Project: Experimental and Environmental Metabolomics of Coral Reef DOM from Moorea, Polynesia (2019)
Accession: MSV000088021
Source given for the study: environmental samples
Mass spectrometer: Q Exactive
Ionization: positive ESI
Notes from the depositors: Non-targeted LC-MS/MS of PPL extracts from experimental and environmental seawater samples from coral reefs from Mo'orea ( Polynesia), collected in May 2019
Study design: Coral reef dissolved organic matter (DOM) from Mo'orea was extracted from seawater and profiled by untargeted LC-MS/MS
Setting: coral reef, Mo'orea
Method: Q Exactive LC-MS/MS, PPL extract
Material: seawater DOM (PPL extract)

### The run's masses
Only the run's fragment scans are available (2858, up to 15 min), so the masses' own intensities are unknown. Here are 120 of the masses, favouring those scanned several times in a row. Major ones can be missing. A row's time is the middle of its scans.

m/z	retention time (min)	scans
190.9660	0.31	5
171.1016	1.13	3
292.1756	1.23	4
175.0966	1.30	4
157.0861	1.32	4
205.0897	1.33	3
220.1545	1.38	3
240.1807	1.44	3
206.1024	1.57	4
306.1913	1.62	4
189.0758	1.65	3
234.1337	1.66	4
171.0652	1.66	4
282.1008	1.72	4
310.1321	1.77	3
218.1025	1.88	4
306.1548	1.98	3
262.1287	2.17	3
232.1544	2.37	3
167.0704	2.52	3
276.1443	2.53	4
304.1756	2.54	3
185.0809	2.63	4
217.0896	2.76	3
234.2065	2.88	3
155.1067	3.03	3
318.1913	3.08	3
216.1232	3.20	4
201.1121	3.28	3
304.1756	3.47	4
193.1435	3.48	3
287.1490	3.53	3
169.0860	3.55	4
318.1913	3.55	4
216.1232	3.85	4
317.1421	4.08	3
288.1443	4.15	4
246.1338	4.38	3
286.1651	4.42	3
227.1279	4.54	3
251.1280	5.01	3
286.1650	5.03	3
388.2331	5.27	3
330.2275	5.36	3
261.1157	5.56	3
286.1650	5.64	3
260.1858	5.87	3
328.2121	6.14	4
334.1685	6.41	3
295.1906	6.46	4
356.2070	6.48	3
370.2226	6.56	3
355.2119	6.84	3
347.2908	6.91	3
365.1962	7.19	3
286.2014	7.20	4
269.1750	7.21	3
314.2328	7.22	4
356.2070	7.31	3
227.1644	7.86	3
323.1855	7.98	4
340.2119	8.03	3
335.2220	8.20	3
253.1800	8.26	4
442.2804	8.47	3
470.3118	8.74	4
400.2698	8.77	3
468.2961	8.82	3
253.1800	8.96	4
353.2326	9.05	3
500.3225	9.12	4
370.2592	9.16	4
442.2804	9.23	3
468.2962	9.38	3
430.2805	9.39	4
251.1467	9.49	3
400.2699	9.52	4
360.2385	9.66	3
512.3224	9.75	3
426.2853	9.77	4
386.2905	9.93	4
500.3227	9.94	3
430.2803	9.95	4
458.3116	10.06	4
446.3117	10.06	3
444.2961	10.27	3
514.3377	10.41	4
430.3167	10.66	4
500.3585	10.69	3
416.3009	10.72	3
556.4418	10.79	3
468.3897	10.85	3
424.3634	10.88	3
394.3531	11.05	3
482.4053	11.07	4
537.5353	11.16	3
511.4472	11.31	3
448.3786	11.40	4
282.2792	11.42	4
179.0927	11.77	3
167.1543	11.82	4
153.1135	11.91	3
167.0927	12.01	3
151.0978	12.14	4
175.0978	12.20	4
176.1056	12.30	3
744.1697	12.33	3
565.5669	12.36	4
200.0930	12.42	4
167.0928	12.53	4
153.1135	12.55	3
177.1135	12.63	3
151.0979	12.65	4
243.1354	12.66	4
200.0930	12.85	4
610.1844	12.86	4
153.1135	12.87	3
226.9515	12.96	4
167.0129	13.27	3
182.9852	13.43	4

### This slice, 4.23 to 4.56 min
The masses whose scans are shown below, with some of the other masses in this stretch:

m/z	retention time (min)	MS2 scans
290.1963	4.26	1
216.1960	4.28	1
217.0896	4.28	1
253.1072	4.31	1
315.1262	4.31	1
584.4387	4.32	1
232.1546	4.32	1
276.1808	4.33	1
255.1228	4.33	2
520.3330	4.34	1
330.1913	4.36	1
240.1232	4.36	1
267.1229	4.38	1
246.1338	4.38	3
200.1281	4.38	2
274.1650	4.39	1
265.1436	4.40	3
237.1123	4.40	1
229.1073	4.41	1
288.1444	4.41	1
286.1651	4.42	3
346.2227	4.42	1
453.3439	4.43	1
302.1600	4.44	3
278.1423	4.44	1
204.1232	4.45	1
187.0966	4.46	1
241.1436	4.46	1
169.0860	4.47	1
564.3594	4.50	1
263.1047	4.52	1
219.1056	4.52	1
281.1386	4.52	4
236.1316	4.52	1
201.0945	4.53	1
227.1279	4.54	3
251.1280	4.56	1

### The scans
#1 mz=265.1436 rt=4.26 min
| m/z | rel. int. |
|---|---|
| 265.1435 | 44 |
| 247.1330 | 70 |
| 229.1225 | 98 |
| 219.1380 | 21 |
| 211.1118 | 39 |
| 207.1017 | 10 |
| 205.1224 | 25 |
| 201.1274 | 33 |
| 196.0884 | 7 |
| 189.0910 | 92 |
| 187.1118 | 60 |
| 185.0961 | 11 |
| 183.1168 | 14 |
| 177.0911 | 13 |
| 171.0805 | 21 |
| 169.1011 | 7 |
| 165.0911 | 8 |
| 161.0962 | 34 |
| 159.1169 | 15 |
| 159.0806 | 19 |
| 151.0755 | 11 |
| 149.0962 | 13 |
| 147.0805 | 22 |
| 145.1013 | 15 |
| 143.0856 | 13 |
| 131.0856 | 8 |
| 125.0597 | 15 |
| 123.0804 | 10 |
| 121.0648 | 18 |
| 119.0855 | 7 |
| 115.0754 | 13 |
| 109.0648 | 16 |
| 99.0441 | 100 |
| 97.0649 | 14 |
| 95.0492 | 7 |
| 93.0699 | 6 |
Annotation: Ion formula C15H21O4+; adduct and structure open. Confidence 1.00.
Fragment ions:
- 93.0699 C7H9+
- 95.0492 C6H7O+
- 97.0649 C6H9O+
- 99.0441 C5H7O2+
- 109.0648 C7H9O+
- 115.0754 C6H11O2+
- 119.0855 C9H11+
- 121.0648 C8H9O+
- 131.0856 C10H11+
- 143.0856 C11H11+
- 145.1013 C11H13+
- 147.0805 C10H11O+
- 151.0755 C9H11O2+
- 159.0806 C11H11O+
- 159.1169 C12H15+
- 161.0962 C11H13O+
- 169.1011 C13H13+
- 171.0805 C12H11O+
- 177.0911 C11H13O2+ (C4H8O2 lost)
- 183.1168 C14H15+
- 185.0961 C13H13O+
- 187.1118 C13H15O+ (C2H6O3 lost)
- 189.0910 C12H13O2+ (C3H8O2 lost)
- 201.1274 C14H17O+ (CH2O2 + H2O lost)
- 205.1224 C13H17O2+ (C2H4O2 lost)
- 207.1017 C12H15O3+ (C3H6O lost)
- 211.1118 C15H15O+ (3 H2O lost)
- 219.1380 C14H19O2+ (CH2O2 lost)
- 229.1225 C15H17O2+ (2 H2O lost)
- 247.1330 C15H19O3+ (H2O lost)
- 265.1435 C15H21O4+ precursor

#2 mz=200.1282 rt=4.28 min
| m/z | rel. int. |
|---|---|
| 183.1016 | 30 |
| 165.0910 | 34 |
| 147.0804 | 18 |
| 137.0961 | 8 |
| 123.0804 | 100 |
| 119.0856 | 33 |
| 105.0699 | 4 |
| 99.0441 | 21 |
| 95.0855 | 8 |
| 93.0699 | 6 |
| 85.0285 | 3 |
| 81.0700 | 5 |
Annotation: Ion formula C10H18NO3+; adduct and structure open. Confidence 1.00.
Fragment ions:
- 81.0700 C6H9+
- 93.0699 C7H9+
- 95.0855 C7H11+
- 99.0441 C5H7O2+
- 119.0856 C9H11+
- 137.0961 C9H13O+ (CH5NO2 lost)
- 147.0804 C10H11O+ (2 H2O + NH3 lost)
- 183.1016 C10H15O3+ (NH3 lost)

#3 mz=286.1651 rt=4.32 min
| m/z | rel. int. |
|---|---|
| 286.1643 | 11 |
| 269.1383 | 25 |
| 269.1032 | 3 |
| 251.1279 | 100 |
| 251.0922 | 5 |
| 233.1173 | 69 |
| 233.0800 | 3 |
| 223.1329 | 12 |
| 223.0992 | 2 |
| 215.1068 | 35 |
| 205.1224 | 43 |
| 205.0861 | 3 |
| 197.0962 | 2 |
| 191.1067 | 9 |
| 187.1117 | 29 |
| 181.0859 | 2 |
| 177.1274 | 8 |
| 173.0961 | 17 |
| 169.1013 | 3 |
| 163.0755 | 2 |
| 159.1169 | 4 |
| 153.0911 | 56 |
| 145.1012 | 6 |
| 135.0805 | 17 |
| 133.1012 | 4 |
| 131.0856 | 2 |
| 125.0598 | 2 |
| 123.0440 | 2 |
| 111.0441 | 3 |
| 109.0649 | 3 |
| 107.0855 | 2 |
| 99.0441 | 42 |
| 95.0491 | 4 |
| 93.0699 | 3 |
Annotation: Likely formula C14H20O5 ([M+NH4]+, ion C14H24NO5+). Confidence 0.99.
Fragment ions:
- 95.0491 C6H7O+
- 99.0441 C5H7O2+
- 145.1012 C11H13+
- 159.1169 C12H15+
- 173.0961 C12H13O+
- 177.1274 C12H17O+
- 187.1117 C13H15O+
- 191.1067 C12H15O2+
- 205.1224 C13H17O2+
- 215.1068 C14H15O2+
- 223.1329 C13H19O3+ (CH5NO2 lost)
- 233.1173 C14H17O3+ (2 H2O + NH3 lost)
- 251.1279 C14H19O4+ (H2O + NH3 lost)
- 269.1383 C14H21O5+ (NH3 lost)
- 286.1643 C14H24NO5+ precursor

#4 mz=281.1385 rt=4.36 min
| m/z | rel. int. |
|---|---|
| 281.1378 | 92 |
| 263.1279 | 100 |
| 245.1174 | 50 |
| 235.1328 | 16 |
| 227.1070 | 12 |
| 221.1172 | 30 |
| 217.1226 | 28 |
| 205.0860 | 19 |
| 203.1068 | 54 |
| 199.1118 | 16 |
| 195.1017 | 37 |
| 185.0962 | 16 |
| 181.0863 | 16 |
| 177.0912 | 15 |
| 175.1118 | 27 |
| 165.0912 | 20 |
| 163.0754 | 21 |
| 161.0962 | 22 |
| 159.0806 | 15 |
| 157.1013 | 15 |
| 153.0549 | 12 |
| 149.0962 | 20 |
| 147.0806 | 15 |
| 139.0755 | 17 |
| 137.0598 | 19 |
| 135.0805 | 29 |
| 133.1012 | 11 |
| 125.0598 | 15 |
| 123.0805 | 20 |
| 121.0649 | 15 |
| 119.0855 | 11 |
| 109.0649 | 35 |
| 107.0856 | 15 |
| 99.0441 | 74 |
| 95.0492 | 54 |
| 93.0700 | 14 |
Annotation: Ion formula C15H21O5+; adduct and structure open. Confidence 1.00.
Fragment ions:
- 93.0700 C7H9+
- 95.0492 C6H7O+
- 99.0441 C5H7O2+
- 107.0856 C8H11+
- 109.0649 C7H9O+
- 119.0855 C9H11+
- 121.0649 C8H9O+
- 137.0598 C8H9O2+
- 147.0806 C10H11O+
- 153.0549 C8H9O3+
- 157.1013 C12H13+
- 159.0806 C11H11O+
- 161.0962 C11H13O+
- 163.0754 C10H11O2+
- 175.1118 C12H15O+
- 177.0912 C11H13O2+
- 181.0863 C10H13O3+
- 185.0962 C13H13O+
- 195.1017 C11H15O3+ (C4H6O2 lost)
- 199.1118 C14H15O+
- 203.1068 C13H15O2+ (C2H6O3 lost)
- 205.0860 C12H13O3+ (C3H8O2 lost)
- 217.1226 C14H17O2+ (CH2O2 + H2O lost)
- 221.1172 C13H17O3+ (C2H4O2 lost)
- 227.1070 C15H15O2+ (3 H2O lost)
- 235.1328 C14H19O3+ (CH2O2 lost)
- 245.1174 C15H17O3+ (2 H2O lost)
- 263.1279 C15H19O4+ (H2O lost)
- 281.1378 C15H21O5+ precursor

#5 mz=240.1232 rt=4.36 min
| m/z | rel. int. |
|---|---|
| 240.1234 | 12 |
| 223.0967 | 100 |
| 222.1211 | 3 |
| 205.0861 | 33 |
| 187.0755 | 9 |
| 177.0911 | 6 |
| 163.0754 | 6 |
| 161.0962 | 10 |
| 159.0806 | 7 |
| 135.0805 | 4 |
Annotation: Ion formula C12H18NO4+; adduct and structure open. Confidence 0.99.
Fragment ions:
- 159.0806 C11H11O+
- 161.0962 C11H13O+ (CH5NO3 lost)
- 163.0754 C10H11O2+ (C2H7NO2 lost)
- 177.0911 C11H13O2+ (CH5NO2 lost)
- 187.0755 C12H11O2+ (2 H2O + NH3 lost)
- 205.0861 C12H13O3+ (H2O + NH3 lost)
- 223.0967 C12H15O4+ (NH3 lost)
- 240.1234 C12H18NO4+ precursor

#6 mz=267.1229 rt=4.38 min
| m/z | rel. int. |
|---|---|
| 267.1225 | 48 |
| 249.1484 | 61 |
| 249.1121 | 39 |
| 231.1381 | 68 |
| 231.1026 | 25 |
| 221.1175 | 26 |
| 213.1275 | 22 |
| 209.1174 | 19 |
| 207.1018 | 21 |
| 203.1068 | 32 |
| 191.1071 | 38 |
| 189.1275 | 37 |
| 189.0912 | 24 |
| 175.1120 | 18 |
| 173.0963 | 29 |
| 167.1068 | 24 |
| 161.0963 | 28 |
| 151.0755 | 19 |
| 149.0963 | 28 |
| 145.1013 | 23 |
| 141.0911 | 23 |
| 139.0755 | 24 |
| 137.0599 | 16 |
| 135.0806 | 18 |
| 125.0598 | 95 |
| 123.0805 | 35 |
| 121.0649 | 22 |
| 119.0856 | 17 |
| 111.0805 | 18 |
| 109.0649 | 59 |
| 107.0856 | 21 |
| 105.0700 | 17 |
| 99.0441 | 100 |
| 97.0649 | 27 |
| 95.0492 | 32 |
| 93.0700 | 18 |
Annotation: Ion formula C14H19O5+; adduct and structure open. Confidence 0.99.
Fragment ions:
- 93.0700 C7H9+
- 95.0492 C6H7O+
- 97.0649 C6H9O+
- 99.0441 C5H7O2+
- 105.0700 C8H9+
- 107.0856 C8H11+
- 109.0649 C7H9O+
- 111.0805 C7H11O+
- 119.0856 C9H11+
- 121.0649 C8H9O+
- 137.0599 C8H9O2+
- 141.0911 C8H13O2+
- 145.1013 C11H13+
- 151.0755 C9H11O2+
- 161.0963 C11H13O+
- 167.1068 C10H15O2+
- 173.0963 C12H13O+ (C2H6O4 lost)
- 175.1120 C12H15O+ (C2H4O4 lost)
- 189.0912 C12H13O2+ (C2H6O3 lost)
- 189.1275 C13H17O+ (CH2O4 lost)
- 191.1071 C12H15O2+ (C2H4O3 lost)
- 203.1068 C13H15O2+ (CH2O2 + H2O lost)
- 207.1018 C12H15O3+ (C2H4O2 lost)
- 209.1174 C12H17O3+ (C2H2O2 lost)
- 221.1175 C13H17O3+ (CH2O2 lost)
- 231.1026 C14H15O3+ (2 H2O lost)
- 249.1121 C14H17O4+ (H2O lost)
- 267.1225 C14H19O5+ precursor

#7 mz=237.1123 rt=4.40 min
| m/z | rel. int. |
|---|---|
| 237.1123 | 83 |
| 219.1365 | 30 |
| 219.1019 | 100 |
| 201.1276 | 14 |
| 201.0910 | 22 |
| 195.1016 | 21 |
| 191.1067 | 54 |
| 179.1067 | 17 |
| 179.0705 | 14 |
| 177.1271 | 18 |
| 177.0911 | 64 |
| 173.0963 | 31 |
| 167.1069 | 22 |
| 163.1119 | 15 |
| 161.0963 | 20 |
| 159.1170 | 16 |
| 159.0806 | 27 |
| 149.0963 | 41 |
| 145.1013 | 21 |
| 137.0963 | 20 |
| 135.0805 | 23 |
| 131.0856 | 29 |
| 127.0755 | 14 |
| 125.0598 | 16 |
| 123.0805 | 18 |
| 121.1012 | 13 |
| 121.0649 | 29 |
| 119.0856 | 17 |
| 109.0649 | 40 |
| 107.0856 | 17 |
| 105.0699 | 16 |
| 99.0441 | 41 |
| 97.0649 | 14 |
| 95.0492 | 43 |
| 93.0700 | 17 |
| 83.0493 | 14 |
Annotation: Ion formula C13H17O4+; adduct and structure open. Confidence 1.00.
Fragment ions:
- 83.0493 C5H7O+
- 93.0700 C7H9+
- 95.0492 C6H7O+
- 97.0649 C6H9O+
- 99.0441 C5H7O2+
- 105.0699 C8H9+
- 107.0856 C8H11+
- 109.0649 C7H9O+
- 119.0856 C9H11+
- 121.0649 C8H9O+
- 127.0755 C7H11O2+
- 131.0856 C10H11+
- 137.0963 C9H13O+
- 145.1013 C11H13+ (C2H4O4 lost)
- 159.0806 C11H11O+ (C2H6O3 lost)
- 159.1170 C12H15+ (CH2O4 lost)
- 161.0963 C11H13O+ (C2H4O3 lost)
- 163.1119 C11H15O+ (C2H2O3 lost)
- 167.1069 C10H15O2+ (C3H2O2 lost)
- 173.0963 C12H13O+ (CH2O2 + H2O lost)
- 177.0911 C11H13O2+ (C2H4O2 lost)
- 179.0705 C10H11O3+ (C3H6O lost)
- 179.1067 C11H15O2+ (C2H2O2 lost)
- 191.1067 C12H15O2+ (CH2O2 lost)
- 195.1016 C11H15O3+ (C2H2O lost)
- 201.0910 C13H13O2+ (2 H2O lost)
- 219.1019 C13H15O3+ (H2O lost)
- 237.1123 C13H17O4+ precursor

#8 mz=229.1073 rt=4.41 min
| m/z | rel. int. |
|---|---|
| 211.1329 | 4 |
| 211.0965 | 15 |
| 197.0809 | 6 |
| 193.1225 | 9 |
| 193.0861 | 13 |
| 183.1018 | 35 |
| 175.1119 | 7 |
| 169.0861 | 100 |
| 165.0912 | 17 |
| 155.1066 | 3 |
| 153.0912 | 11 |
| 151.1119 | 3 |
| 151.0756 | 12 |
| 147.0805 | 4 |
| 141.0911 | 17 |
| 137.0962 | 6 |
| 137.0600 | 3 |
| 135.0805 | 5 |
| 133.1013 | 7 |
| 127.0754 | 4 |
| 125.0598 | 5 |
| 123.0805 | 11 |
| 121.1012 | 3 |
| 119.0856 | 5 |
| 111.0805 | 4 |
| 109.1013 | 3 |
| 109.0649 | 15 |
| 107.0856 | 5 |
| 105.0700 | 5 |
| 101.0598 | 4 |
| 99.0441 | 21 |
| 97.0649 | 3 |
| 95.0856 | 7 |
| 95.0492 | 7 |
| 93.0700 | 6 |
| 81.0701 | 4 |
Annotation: Ion formula C11H17O5+; adduct and structure open. Confidence 1.00.
Fragment ions:
- 81.0701 C6H9+
- 93.0700 C7H9+
- 95.0492 C6H7O+
- 95.0856 C7H11+
- 99.0441 C5H7O2+
- 101.0598 C5H9O2+
- 105.0700 C8H9+
- 107.0856 C8H11+
- 109.0649 C7H9O+
- 111.0805 C7H11O+
- 119.0856 C9H11+
- 127.0754 C7H11O2+
- 137.0962 C9H13O+ (C2H4O4 lost)
- 141.0911 C8H13O2+ (C3H4O3 lost)
- 147.0805 C10H11O+
- 151.0756 C9H11O2+ (C2H6O3 lost)
- 169.0861 C9H13O3+ (C2H4O2 lost)
- 183.1018 C10H15O3+ (CH2O2 lost)
- 193.0861 C11H13O3+ (2 H2O lost)
- 197.0809 C10H13O4+ (CH4O lost)
- 211.0965 C11H15O4+ (H2O lost)

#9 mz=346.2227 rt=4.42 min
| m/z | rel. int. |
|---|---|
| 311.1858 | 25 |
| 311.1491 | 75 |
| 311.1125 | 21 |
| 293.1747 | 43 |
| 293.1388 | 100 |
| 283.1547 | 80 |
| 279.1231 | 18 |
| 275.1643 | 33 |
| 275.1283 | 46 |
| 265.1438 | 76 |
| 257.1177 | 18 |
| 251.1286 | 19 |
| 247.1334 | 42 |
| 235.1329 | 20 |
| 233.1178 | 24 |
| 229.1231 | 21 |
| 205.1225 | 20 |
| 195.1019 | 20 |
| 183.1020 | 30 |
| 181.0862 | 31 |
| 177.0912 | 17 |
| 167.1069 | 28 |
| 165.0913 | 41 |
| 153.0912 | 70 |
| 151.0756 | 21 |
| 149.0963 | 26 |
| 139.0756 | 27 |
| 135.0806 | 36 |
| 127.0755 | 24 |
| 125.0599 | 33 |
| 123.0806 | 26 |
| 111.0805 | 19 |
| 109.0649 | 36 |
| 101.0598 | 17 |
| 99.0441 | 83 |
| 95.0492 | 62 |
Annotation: Tentative composition C17H32NO6+. Confidence 0.56.
Fragment ions:
- 95.0492 C6H7O+
- 99.0441 C5H7O2+
- 101.0598 C5H9O2+
- 109.0649 C7H9O+
- 111.0805 C7H11O+
- 127.0755 C7H11O2+
- 151.0756 C9H11O2+
- 167.1069 C10H15O2+
- 177.0912 C11H13O2+
- 181.0862 C10H13O3+
- 183.1020 C10H15O3+
- 229.1231 C15H17O2+
- 233.1178 C14H17O3+
- 235.1329 C14H19O3+
- 247.1334 C15H19O3+
- 251.1286 C14H19O4+
- 265.1438 C15H21O4+
- 275.1643 C17H23O3+
- 283.1547 C15H23O5+
- 293.1747 C17H25O4+ (2 H2O + NH3 lost)
- 311.1858 C17H27O5+ (H2O + NH3 lost)

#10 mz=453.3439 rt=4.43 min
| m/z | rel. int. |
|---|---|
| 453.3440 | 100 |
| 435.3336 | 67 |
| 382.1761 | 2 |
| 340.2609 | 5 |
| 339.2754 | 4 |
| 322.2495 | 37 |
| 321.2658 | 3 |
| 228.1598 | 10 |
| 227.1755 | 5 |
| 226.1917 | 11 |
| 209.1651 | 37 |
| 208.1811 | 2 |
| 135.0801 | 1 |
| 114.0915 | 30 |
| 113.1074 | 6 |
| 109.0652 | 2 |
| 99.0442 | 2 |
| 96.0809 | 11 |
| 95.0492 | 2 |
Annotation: Ion formula C24H45N4O4+; adduct and structure open. Confidence 0.99. Likely class: Lactams.
Fragment ions:
- 96.0809 C6H10N+
- 113.1074 C6H13N2+
- 114.0915 C6H12NO+
- 209.1651 C12H21N2O+
- 226.1917 C12H24N3O+
- 227.1755 C12H23N2O2+
- 228.1598 C12H22NO3+
- 321.2658 C18H33N4O+
- 322.2495 C18H32N3O2+
- 339.2754 C18H35N4O2+
- 435.3336 C24H43N4O3+ (H2O lost)
- 453.3440 C24H45N4O4+ precursor

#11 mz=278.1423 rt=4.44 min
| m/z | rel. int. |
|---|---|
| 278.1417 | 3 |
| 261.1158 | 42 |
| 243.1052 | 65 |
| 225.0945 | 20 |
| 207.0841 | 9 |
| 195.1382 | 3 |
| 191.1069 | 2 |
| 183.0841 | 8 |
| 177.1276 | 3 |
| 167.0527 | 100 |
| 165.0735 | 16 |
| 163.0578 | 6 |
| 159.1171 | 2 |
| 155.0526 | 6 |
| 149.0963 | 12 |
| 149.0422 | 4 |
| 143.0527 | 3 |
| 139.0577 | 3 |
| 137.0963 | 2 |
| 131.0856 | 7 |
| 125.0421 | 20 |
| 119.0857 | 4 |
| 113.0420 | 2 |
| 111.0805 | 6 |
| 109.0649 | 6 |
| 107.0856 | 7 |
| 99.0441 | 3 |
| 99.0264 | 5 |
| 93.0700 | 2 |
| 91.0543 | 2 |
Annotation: Ion formula C12H24NO4S+; adduct and structure open. Confidence 1.00.
Fragment ions:
- 99.0264 C5H7S+
- 107.0856 C8H11+
- 109.0649 C7H9O+
- 111.0805 C7H11O+
- 119.0857 C9H11+
- 125.0421 C7H9S+
- 131.0856 C10H11+
- 149.0422 C9H9S+
- 163.0578 C10H11S+
- 165.0735 C10H13S+
- 167.0527 C9H11OS+
- 183.0841 C10H15OS+
- 207.0841 C12H15OS+
- 225.0945 C12H17O2S+ (2 H2O + NH3 lost)
- 243.1052 C12H19O3S+ (H2O + NH3 lost)
- 261.1158 C12H21O4S+ (NH3 lost)
- 278.1417 C12H24NO4S+ precursor

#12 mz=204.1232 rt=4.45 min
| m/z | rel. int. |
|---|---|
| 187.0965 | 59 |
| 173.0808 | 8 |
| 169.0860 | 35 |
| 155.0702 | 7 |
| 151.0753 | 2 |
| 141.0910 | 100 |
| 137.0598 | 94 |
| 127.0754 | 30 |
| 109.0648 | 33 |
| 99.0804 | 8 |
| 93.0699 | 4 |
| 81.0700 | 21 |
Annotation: Likely formula C9H14O4 ([M+NH4]+, ion C9H18NO4+). Confidence 0.94.
Structure candidates for C9H14O4 [M+NH4]+, most likely first:
- COC(=O)C12CCC(C)(O1)C(O)C2, p=0.09
- methyl 4-(5-oxooxolan-2-yl)butanoate, COC(=O)CCCC1CCC(=O)O1, p=0.06
- other, p=0.85
Fragment ions:
- 81.0700 C6H9+
- 93.0699 C7H9+
- 99.0804 C6H11O+
- 109.0648 C7H9O+
- 127.0754 C7H11O2+ (C2H7NO2 lost)
- 137.0598 C8H9O2+
- 141.0910 C8H13O2+ (CH5NO2 lost)
- 155.0702 C8H11O3+
- 169.0860 C9H13O3+ (H2O + NH3 lost)
- 173.0808 C8H13O4+ (CH5N lost)
- 187.0965 C9H15O4+ (NH3 lost)

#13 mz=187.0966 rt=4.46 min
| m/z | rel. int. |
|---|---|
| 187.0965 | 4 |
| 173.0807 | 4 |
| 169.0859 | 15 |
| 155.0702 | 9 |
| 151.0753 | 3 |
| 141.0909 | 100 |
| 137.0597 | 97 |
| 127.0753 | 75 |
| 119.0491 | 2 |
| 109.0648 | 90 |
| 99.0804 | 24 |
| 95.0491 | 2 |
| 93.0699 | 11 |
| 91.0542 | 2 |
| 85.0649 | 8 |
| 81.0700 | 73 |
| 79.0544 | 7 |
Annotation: Comes out with scan 12, and the two masses fit one molecule, C9H14O4, as [M+NH4]+ there and [M+H]+ here. So this ion is probably C9H15O4+.
Fragment ions:
- 79.0544 C6H7+
- 81.0700 C6H9+
- 85.0649 C5H9O+
- 93.0699 C7H9+ (C2H6O4 lost)
- 99.0804 C6H11O+ (C3H4O3 lost)
- 109.0648 C7H9O+ (C2H6O3 lost)
- 127.0753 C7H11O2+ (C2H4O2 lost)
- 137.0597 C8H9O2+
- 141.0909 C8H13O2+ (CH2O2 lost)
- 155.0702 C8H11O3+ (CH4O lost)
- 169.0859 C9H13O3+ (H2O lost)
- 173.0807 C8H13O4+ (CH2 lost)
- 187.0965 C9H15O4+ precursor

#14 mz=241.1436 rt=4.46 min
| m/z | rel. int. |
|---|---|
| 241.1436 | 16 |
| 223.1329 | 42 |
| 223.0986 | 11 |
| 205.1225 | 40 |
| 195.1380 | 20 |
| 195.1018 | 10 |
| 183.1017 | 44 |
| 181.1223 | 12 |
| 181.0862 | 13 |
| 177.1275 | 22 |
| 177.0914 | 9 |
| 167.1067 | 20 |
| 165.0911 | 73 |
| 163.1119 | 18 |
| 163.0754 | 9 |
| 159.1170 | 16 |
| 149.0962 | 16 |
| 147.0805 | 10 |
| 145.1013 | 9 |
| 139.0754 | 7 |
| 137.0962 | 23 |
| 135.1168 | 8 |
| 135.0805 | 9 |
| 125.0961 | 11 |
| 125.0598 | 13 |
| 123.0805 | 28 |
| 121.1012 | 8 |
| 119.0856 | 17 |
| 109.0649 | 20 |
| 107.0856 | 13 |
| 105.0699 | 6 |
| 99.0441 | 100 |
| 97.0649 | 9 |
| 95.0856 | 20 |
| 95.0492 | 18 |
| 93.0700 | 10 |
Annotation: Ion formula C13H21O4+; adduct and structure open. Confidence 0.99.
Structure candidates for C13H20O4 [M+H]+, most likely first:
- tridecane-2,5,8,11-tetrone, CCC(=O)CCC(=O)CCC(=O)CCC(C)=O, p=0.10
- tridecane-2,5,8,12-tetrone, CC(=O)CCCC(=O)CCC(=O)CCC(C)=O, p=0.06
- tridecane-2,5,9,12-tetrone, CC(=O)CCC(=O)CCCC(=O)CCC(C)=O, p=0.06
- other, p=0.78
Fragment ions:
- 93.0700 C7H9+
- 95.0492 C6H7O+
- 95.0856 C7H11+
- 97.0649 C6H9O+
- 99.0441 C5H7O2+
- 105.0699 C8H9+
- 107.0856 C8H11+
- 109.0649 C7H9O+
- 119.0856 C9H11+
- 125.0961 C8H13O+
- 135.1168 C10H15+
- 137.0962 C9H13O+
- 145.1013 C11H13+
- 147.0805 C10H11O+
- 159.1170 C12H15+
- 163.0754 C10H11O2+
- 163.1119 C11H15O+ (C2H6O3 lost)
- 167.1067 C10H15O2+ (C3H6O2 lost)
- 177.0914 C11H13O2+
- 177.1275 C12H17O+ (CH2O2 + H2O lost)
- 181.0862 C10H13O3+ (C3H8O lost)
- 181.1223 C11H17O2+ (C2H4O2 lost)
- 183.1017 C10H15O3+ (C3H6O lost)
- 195.1018 C11H15O3+ (C2H6O lost)
- 195.1380 C12H19O2+ (CH2O2 lost)
- 205.1225 C13H17O2+ (2 H2O lost)
- 223.1329 C13H19O3+ (H2O lost)
- 241.1436 C13H21O4+ precursor

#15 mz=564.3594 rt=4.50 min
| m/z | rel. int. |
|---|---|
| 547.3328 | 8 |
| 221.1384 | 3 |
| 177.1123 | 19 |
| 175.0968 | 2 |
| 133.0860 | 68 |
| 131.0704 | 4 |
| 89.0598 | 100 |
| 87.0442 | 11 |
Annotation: Level 2: dodecaethylene glycol | C24H50O13 | [M+NH4]+ | OCCOCCOCCOCCOCCOCCOCCOCCOCCOCCOCCOCCO. Class: Organic oxygen compounds / Organooxygen compounds.
Fragment ions:
- 87.0442 C4H7O2+
- 89.0598 C4H9O2+
- 131.0704 C6H11O3+
- 175.0968 C8H15O4+
- 177.1123 C8H17O4+
- 221.1384 C10H21O5+
- 547.3328 C24H51O13+ (NH3 lost)

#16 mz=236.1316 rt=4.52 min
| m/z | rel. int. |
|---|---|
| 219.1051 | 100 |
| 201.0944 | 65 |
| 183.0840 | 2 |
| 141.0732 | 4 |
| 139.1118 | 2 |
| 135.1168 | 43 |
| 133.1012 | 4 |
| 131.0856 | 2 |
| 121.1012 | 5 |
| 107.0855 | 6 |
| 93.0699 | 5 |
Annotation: Ion formula C10H22NO3S+; adduct and structure open. Confidence 1.00.
Fragment ions:
- 93.0699 C7H9+
- 107.0855 C8H11+
- 135.1168 C10H15+
- 201.0944 C10H17O2S+ (H2O + NH3 lost)
- 219.1051 C10H19O3S+ (NH3 lost)

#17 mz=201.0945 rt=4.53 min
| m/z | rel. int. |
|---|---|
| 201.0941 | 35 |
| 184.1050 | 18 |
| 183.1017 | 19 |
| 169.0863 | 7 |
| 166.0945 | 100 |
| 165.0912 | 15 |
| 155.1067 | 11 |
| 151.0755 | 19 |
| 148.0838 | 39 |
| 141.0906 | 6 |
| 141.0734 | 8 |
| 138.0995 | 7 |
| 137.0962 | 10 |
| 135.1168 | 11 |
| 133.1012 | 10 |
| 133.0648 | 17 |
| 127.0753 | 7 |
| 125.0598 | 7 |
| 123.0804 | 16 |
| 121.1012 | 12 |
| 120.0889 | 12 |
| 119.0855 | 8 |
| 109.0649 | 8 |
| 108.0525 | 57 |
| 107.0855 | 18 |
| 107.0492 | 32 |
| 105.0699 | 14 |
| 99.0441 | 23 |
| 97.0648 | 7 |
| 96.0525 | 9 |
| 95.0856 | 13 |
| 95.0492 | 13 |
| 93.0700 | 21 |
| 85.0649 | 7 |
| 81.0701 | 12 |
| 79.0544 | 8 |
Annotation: Ion formula C10H17O2S+; adduct and structure open. Possibly formed in the source. Confidence 0.98.
Fragment ions:
- 79.0544 C6H7+
- 81.0701 C6H9+
- 85.0649 C5H9O+
- 93.0700 C7H9+
- 95.0492 C6H7O+
- 95.0856 C7H11+
- 97.0648 C6H9O+
- 99.0441 C5H7O2+
- 105.0699 C8H9+
- 107.0492 C7H7O+
- 107.0855 C8H11+ (C2H6O2S lost)
- 109.0649 C7H9O+ (C3H8OS lost)
- 119.0855 C9H11+
- 127.0753 C7H11O2+ (C3H6S lost)
- 133.0648 C9H9O+
- 135.1168 C10H15+ (H2O2S lost)
- 137.0962 C9H13O+ (CH4OS lost)
- 141.0734 C8H13S+ (C2H4O2 lost)
- 141.0906 C8H13O2+ (C2H4S lost)
- 151.0755 C9H11O2+
- 155.1067 C9H15O2+ (CH2S lost)
- 201.0941 C10H17O2S+ precursor

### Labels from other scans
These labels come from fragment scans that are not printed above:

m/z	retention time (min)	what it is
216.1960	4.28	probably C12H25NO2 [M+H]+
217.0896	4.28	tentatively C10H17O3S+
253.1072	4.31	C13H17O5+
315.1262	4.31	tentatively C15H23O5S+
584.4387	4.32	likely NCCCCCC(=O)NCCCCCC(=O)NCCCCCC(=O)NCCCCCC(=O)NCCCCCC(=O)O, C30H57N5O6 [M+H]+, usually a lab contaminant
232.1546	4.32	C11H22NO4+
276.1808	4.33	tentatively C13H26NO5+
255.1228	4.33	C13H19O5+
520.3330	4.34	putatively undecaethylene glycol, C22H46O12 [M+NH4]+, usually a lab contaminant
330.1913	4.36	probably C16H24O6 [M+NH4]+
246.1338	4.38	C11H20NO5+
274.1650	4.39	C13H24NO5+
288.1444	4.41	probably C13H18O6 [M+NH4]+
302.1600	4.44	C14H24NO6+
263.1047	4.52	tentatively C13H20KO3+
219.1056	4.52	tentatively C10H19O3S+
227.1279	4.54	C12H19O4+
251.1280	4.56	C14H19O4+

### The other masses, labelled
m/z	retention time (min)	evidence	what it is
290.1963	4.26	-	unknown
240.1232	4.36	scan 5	C12H18NO4+
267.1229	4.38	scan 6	C14H19O5+
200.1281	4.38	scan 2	C10H18NO3+
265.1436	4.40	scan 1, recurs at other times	C15H21O4+ (perhaps background, or a peak's tail)
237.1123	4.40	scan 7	C13H17O4+
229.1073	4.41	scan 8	C11H17O5+
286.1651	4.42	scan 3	probably C14H20O5 [M+NH4]+
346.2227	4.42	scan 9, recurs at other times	tentatively C17H32NO6+ (perhaps background, or a peak's tail)
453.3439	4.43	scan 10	C24H45N4O4+
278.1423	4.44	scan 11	C12H24NO4S+
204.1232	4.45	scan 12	probably C9H14O4 [M+NH4]+
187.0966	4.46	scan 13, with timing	probably [M+H]+ of the molecule that gives 204.1232 (C9H14O4)
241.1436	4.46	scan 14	C13H21O4+
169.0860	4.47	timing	probably [M+H-H2O]+ of the molecule that gives 204.1232 (C9H14O4)
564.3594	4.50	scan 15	putatively dodecaethylene glycol, C24H50O13 [M+NH4]+, usually a lab contaminant
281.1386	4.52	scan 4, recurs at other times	C15H21O5+ (perhaps background, or a peak's tail)
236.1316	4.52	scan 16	C10H22NO3S+
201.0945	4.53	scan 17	probably C10H17O2S+

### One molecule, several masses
- At 4.45 min, 3 masses probably come from one molecule, C9H14O4: 204.1232 [M+NH4]+, 187.0966 [M+H]+ and 169.0860 [M+H-H2O]+.